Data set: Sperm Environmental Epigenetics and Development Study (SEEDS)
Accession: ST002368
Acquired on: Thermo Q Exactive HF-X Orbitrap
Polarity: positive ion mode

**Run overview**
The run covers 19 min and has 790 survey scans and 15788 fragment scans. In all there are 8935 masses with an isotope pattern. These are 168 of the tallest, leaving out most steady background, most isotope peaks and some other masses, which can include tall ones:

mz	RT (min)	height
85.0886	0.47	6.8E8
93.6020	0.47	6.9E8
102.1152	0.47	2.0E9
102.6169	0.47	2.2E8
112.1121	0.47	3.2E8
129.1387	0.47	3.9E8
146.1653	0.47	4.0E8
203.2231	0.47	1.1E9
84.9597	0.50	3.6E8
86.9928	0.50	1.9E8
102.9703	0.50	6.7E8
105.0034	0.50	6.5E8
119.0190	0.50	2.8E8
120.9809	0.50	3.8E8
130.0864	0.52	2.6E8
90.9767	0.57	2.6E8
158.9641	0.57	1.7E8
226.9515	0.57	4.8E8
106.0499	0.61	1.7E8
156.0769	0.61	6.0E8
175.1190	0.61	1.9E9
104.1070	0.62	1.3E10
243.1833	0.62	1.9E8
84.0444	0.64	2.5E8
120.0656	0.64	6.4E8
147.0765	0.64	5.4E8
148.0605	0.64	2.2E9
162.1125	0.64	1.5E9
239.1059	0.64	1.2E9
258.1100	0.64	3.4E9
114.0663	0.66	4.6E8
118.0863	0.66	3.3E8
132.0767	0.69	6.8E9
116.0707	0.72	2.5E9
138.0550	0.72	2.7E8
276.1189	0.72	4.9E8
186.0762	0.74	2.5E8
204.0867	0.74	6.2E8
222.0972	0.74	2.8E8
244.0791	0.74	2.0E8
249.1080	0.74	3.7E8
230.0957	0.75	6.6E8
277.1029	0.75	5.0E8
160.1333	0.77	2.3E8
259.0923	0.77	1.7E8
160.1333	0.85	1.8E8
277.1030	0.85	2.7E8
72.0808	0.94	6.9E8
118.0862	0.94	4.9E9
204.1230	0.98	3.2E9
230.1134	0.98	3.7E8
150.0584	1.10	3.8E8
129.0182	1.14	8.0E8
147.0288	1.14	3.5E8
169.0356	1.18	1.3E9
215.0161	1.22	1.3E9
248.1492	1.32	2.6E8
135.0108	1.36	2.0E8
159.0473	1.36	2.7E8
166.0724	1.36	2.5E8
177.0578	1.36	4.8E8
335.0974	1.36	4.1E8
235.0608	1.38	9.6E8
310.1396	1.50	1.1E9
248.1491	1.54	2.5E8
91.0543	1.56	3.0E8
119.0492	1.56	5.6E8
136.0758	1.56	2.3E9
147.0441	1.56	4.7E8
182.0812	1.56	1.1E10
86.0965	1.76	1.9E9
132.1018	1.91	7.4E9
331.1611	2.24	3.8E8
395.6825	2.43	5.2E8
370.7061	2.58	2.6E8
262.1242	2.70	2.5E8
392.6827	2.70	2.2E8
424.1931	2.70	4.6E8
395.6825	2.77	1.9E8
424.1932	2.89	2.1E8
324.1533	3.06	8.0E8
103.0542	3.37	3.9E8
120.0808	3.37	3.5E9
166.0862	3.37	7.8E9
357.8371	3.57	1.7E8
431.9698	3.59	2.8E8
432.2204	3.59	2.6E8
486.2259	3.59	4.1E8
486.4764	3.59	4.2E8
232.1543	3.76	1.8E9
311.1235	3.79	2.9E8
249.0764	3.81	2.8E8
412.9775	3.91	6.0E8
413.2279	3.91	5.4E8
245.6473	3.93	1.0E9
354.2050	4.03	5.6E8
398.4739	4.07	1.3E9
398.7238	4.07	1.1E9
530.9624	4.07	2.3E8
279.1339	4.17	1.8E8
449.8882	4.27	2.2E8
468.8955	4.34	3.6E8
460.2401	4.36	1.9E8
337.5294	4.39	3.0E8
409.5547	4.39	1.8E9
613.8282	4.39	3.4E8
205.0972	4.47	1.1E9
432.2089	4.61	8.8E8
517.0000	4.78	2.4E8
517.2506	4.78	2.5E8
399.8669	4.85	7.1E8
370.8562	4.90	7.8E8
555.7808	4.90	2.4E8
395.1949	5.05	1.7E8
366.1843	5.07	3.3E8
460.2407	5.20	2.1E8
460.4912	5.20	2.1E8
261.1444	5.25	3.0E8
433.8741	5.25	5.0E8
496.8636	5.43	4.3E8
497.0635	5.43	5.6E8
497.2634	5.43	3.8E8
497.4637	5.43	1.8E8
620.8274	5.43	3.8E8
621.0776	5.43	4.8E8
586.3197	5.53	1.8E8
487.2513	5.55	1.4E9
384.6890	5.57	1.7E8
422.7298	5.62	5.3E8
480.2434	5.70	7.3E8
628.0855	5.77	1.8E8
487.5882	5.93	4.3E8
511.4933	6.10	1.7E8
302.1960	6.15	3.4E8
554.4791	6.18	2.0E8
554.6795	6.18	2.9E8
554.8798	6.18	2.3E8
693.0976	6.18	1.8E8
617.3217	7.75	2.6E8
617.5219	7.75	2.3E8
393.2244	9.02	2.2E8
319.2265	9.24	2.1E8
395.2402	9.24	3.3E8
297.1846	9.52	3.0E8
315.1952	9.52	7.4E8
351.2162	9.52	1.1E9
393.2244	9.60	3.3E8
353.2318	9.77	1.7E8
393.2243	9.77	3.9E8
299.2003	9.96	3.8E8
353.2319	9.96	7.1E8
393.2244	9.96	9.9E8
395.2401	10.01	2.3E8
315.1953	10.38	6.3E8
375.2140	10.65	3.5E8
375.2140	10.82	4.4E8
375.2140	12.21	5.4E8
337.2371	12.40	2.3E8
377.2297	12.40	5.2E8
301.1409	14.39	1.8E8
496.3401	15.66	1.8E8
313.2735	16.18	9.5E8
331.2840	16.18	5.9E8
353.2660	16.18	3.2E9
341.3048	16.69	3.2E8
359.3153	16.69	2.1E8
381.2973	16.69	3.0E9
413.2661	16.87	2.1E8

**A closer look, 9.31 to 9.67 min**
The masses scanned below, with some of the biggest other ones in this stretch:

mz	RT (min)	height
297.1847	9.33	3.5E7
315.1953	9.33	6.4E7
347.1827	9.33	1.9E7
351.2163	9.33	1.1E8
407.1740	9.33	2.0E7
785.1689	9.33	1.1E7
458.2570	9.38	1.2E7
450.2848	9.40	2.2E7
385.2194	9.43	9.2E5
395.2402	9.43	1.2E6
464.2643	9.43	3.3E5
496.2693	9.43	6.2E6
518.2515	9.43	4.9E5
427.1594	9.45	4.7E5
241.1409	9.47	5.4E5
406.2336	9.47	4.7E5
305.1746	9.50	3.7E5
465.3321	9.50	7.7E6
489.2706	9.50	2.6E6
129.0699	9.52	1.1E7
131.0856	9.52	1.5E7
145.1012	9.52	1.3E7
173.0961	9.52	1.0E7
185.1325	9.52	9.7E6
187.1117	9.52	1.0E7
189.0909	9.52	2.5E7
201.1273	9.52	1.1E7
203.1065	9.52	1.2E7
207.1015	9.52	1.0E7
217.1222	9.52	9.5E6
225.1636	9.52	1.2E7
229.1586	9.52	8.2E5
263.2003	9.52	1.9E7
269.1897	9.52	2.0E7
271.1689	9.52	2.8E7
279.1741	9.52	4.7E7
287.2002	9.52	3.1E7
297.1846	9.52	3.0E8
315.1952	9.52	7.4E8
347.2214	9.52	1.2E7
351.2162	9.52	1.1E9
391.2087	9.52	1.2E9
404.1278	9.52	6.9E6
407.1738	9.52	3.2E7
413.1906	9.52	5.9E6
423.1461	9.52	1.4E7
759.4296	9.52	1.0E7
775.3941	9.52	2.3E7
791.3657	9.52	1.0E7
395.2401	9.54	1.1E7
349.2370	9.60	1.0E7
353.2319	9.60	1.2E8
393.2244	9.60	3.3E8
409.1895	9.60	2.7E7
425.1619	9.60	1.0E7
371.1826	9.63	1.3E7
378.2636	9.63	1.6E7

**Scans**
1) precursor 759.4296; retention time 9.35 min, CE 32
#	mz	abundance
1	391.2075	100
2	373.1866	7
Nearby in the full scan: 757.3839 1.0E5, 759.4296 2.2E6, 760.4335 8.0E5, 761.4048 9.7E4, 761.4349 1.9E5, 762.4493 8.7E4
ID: Tentative composition C40H64NaO12+. This ion alone may not settle the call.

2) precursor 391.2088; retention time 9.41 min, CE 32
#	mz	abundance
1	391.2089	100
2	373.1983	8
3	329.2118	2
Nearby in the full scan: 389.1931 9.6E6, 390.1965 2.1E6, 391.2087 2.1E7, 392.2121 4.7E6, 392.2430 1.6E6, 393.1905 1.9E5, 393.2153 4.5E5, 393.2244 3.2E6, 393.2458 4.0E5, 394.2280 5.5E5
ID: Mass differences fit H2O to 373.1983. Ion formula C20H32NaO6+; adduct and structure open.

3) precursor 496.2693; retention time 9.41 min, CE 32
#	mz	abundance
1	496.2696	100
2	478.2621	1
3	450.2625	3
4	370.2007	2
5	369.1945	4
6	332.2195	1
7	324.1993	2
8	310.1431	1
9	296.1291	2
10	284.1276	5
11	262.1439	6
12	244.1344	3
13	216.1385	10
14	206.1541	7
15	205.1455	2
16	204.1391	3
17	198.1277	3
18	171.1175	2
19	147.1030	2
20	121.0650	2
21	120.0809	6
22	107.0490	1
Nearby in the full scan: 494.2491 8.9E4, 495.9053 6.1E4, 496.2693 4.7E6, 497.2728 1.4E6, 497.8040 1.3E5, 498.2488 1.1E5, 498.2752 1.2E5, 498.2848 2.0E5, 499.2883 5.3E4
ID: Tentative composition C29H38NO6+.

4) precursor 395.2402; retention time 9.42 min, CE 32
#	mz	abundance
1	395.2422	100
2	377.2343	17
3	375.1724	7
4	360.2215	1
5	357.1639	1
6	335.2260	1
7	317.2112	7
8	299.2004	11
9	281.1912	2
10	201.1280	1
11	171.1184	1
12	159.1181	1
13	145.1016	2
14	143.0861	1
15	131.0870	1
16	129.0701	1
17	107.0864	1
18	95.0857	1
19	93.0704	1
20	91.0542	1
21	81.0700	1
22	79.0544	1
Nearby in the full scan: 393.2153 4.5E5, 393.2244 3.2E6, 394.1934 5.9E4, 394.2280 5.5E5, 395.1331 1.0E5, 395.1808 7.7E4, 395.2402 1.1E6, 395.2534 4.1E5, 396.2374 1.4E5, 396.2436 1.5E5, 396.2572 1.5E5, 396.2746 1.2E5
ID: Ion formula C20H36NaO6+; adduct and structure open. This scan alone may not settle the call.

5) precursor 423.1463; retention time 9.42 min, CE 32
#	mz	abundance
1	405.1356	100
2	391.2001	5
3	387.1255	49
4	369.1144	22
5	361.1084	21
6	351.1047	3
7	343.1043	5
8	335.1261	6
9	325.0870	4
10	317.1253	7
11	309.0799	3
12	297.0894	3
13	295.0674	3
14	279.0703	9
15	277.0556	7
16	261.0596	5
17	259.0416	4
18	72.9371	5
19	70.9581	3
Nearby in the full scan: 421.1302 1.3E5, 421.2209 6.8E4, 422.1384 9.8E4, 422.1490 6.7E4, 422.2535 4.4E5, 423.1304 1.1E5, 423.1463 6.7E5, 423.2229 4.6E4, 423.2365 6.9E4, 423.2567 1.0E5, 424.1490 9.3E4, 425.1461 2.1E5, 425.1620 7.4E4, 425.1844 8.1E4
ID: Mass differences fit H2O to 405.1356, 2 H2O to 387.1255, 3 H2O to 369.1144.

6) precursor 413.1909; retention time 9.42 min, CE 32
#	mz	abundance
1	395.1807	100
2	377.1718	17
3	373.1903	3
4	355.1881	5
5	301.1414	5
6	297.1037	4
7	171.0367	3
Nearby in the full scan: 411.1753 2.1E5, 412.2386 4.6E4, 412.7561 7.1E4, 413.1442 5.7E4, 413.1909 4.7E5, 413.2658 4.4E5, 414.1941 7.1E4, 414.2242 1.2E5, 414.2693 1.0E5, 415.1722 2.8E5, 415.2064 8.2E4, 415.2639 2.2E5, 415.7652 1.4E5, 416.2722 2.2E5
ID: Comes out with scan 2, and together they fit one molecule, C20H32O6, as [M+Na]+ there and [M+2Na-H]+ here. Without that clue: Mass differences fit H2O to 395.1807. The spectrum may be mixed.

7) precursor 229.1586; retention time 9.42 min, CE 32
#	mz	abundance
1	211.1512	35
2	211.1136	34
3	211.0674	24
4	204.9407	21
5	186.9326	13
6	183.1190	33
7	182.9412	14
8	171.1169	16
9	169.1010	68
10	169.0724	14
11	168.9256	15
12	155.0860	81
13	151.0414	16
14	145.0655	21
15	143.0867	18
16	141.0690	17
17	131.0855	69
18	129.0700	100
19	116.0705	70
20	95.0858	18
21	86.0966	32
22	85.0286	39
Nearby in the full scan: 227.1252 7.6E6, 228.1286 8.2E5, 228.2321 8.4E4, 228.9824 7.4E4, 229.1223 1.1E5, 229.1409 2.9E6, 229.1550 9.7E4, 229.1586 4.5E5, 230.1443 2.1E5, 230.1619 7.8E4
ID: Low-mass fragments fit 169.1010 C13H13+, 155.0860 C12H11+, 131.0855 C10H11+, 129.0700 C10H9+, 95.0858 C7H11+. The spectrum may be mixed.

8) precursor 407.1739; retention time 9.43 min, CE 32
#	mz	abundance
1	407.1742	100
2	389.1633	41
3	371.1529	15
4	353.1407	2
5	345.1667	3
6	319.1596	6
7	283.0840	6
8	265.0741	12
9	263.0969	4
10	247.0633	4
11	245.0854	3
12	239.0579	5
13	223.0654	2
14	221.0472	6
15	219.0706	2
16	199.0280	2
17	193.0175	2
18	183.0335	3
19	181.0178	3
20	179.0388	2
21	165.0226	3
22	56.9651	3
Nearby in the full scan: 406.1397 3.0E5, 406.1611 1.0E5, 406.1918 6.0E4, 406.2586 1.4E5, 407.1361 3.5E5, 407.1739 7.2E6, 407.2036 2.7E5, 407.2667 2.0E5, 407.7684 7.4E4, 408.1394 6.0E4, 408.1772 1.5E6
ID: Mass differences fit H2O to 389.1633, 2 H2O to 371.1529.

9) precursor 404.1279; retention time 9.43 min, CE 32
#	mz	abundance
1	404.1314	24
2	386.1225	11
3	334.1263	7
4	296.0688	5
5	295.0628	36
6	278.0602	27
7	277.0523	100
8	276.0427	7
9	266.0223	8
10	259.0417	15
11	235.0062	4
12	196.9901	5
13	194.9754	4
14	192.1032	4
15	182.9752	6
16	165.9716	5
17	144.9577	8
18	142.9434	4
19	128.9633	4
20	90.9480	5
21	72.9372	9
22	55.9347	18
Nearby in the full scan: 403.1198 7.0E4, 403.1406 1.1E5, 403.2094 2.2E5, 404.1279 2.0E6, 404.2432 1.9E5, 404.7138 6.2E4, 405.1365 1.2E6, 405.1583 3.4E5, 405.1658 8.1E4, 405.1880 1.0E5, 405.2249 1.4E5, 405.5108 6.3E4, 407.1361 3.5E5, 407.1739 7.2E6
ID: Reads as iron adduct ion (FeC12H32N2O7S+).

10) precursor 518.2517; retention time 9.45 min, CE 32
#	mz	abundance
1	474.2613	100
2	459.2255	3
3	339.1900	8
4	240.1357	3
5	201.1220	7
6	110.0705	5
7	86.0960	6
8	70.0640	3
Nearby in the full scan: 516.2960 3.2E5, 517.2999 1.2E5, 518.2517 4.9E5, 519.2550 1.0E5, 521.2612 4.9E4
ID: Mass differences fit CO2 to 474.2613. Low-mass fragments fit 86.0960 C5H12N+.

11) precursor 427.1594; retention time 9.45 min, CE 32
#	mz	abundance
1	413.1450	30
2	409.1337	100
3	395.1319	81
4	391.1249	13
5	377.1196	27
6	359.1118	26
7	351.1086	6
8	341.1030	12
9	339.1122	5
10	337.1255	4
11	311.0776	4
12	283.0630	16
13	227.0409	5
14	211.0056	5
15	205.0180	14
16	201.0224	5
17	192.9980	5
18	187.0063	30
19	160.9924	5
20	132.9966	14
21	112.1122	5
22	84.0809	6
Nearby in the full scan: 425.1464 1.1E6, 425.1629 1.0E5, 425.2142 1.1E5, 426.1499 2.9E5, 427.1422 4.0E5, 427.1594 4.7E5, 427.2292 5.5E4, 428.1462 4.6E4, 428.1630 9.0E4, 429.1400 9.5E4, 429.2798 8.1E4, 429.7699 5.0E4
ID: Low-mass fragments fit 112.1122 C7H14N+, 84.0809 C5H10N+.

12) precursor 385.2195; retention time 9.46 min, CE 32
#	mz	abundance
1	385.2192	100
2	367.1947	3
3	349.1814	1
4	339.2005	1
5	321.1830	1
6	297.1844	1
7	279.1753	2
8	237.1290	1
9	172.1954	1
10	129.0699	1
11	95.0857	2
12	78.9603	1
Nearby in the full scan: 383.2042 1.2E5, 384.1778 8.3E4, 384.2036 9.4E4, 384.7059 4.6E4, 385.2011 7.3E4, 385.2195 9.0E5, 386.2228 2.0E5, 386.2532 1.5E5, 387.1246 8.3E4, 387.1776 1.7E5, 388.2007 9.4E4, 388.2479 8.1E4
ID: Low-mass fragments fit 129.0699 C10H9+, 95.0857 C7H11+.

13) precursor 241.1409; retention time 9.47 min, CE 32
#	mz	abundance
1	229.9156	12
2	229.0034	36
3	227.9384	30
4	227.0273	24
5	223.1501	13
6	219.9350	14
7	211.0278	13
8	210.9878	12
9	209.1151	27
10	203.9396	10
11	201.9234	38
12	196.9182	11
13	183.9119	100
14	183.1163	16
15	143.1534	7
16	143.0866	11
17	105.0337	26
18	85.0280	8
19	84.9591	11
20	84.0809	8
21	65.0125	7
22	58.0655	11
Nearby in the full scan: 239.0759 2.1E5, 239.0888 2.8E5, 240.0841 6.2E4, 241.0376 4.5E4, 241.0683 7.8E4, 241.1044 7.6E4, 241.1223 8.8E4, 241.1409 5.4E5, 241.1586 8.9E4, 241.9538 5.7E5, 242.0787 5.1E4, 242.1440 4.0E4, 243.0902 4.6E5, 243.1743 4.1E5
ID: Mass differences fit CH4O to 209.1151. Tentative composition C17H19O+. What was isolated is the M+2 isotope of that ion.

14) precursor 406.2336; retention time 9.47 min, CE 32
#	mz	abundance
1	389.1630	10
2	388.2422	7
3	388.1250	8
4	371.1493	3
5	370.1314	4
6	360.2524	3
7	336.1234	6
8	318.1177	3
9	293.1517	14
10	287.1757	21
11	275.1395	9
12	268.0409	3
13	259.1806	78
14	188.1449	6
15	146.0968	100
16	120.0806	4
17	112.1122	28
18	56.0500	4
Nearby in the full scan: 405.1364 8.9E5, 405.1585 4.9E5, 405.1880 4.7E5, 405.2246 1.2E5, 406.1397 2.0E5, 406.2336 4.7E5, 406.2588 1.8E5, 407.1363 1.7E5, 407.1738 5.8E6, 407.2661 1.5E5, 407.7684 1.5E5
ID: Tentative composition C21H32N3O5+. The spectrum may be mixed.

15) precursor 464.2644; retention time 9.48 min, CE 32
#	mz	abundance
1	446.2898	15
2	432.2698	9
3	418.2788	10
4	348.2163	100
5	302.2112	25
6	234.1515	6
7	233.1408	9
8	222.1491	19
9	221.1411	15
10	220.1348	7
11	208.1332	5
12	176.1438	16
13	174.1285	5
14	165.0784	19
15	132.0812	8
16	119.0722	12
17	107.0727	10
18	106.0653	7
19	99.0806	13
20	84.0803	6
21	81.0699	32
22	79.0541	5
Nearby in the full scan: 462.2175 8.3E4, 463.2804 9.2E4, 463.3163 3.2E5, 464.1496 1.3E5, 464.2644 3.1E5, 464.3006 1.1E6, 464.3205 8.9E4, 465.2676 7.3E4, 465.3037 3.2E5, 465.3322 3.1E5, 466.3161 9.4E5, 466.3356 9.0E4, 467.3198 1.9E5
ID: Low-mass fragments fit 132.0812 C9H10N+, 106.0653 C7H8N+, 99.0806 C6H11O+, 84.0803 C5H10N+, 81.0699 C6H9+. Tentative formulas, best first: C25H38NO7+ 0.74. The spectrum may be mixed.

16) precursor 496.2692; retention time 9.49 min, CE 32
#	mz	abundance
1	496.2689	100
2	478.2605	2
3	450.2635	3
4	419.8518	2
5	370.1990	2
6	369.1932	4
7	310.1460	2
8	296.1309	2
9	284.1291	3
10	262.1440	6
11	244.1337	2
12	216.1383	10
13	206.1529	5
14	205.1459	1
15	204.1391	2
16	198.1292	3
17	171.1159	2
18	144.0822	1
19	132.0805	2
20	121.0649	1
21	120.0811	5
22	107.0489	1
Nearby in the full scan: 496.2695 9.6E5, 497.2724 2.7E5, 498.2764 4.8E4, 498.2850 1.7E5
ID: Mass differences fit CH2O2 to 450.2635. Tentative composition C29H38NO6+.

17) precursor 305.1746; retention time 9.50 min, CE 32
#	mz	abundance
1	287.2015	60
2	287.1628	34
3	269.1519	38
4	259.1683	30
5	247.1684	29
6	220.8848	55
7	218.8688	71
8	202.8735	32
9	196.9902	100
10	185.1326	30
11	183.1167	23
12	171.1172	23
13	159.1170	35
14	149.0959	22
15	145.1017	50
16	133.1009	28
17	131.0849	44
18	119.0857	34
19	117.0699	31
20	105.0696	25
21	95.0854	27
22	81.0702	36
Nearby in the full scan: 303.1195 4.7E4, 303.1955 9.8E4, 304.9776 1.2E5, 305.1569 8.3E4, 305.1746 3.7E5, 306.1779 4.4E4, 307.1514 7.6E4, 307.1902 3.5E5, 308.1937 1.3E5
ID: Mass differences fit CH2O2 to 259.1683, C6H10O4 to 159.1170. Ion formula C18H25O4+; adduct and structure open.

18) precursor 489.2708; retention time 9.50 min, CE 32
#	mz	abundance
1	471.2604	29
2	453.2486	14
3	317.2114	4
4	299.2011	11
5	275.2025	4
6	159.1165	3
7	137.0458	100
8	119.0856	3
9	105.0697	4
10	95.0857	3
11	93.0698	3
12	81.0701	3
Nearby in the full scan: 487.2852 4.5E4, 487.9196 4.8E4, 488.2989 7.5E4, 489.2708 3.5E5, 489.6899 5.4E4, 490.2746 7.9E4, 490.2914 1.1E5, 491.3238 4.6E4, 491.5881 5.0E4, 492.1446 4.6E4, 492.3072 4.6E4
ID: Mass differences fit H2O to 471.2604. Assigned ions: 471.2604 C25H35N4O5+, 453.2486 C25H33N4O4+, 137.0458 C5H5N4O+. Tentative composition C25H37N4O6+.

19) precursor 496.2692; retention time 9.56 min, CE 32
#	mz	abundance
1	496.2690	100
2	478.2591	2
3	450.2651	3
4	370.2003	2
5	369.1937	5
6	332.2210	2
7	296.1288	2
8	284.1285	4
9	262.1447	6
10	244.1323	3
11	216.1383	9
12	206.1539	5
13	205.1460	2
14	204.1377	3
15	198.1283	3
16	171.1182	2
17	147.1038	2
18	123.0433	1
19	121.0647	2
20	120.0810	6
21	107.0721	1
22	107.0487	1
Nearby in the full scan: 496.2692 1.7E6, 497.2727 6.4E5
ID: Mass differences fit H2O to 478.2591, CH2O2 to 450.2651. Assigned product ions: 262.1447 C15H20NO3+, 216.1383 C14H18NO+, 120.0810 C8H10N+. Tentative composition C29H38NO6+.

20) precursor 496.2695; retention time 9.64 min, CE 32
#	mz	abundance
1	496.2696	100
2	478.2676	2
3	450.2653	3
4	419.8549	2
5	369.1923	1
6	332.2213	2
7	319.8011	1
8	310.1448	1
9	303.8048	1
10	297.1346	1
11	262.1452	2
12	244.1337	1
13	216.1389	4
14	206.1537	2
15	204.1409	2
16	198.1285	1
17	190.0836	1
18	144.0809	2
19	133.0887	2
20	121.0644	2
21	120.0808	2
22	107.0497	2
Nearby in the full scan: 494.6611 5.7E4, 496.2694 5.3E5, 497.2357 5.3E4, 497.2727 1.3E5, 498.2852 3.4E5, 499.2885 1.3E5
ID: Mass differences fit CH2O2 to 450.2653. Tentative composition C29H38NO6+.

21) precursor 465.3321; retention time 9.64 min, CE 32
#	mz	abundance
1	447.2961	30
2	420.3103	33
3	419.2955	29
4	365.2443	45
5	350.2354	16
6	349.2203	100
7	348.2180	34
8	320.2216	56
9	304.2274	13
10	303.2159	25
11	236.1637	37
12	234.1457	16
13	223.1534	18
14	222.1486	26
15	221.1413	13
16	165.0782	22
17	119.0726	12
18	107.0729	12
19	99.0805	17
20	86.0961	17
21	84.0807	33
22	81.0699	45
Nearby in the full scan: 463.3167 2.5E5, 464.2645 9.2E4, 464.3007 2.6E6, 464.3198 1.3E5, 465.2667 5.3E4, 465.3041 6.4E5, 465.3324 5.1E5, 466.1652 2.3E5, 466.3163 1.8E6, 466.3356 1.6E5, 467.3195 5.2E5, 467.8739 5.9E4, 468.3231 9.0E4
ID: Mass differences fit CH3NO to 420.3103. Tentative composition C26H45N2O5+. The spectrum may be mixed.

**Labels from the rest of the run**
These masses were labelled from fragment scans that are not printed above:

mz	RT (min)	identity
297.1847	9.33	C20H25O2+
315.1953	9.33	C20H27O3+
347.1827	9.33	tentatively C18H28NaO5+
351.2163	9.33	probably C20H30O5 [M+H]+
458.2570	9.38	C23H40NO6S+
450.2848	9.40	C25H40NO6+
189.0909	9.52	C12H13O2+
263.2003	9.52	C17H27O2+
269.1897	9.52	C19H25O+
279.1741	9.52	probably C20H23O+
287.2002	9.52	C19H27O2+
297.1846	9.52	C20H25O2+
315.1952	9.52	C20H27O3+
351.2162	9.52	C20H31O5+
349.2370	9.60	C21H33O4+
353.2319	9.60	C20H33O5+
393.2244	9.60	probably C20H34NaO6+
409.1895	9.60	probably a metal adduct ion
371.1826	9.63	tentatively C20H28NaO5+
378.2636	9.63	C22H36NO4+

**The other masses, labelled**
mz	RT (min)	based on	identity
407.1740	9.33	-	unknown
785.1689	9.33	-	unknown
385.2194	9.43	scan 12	unknown
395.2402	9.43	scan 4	probably C20H36NaO6+
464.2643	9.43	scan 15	unknown
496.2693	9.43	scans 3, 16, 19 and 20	tentatively C29H38NO6+
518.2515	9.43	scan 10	unknown
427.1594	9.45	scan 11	unknown
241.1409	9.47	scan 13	perhaps an isotope peak of C17H19O+
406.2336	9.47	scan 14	tentatively C21H32N3O5+ (the spectrum may be mixed)
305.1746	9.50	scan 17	C18H25O4+
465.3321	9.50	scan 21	tentatively C26H45N2O5+ (the spectrum may be mixed)
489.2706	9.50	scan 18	tentatively C25H37N4O6+
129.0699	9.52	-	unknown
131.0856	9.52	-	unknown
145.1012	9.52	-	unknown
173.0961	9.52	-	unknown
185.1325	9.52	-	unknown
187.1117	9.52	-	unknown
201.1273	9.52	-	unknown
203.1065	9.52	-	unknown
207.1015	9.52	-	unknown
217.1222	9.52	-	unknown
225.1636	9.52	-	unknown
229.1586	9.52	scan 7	unknown
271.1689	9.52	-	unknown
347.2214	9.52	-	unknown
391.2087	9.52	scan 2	C20H32NaO6+, which with 413.1906 and 759.4296 fits [M+Na]+ of C20H32O6
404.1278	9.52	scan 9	probably an iron adduct ion
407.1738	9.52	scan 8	unknown
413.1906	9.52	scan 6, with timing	probably [M+2Na-H]+ of the molecule that gives 391.2087 (C20H32O6)
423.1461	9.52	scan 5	unknown
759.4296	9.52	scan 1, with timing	probably [2M+Na]+ of the molecule that gives 391.2087 (C20H32O6)
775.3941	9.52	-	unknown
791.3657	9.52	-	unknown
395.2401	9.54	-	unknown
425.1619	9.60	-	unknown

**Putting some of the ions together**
- At 9.52 min, 3 masses probably come from one molecule, C20H32O6: 391.2087 [M+Na]+, 413.1906 [M+2Na-H]+ and 759.4296 [2M+Na]+.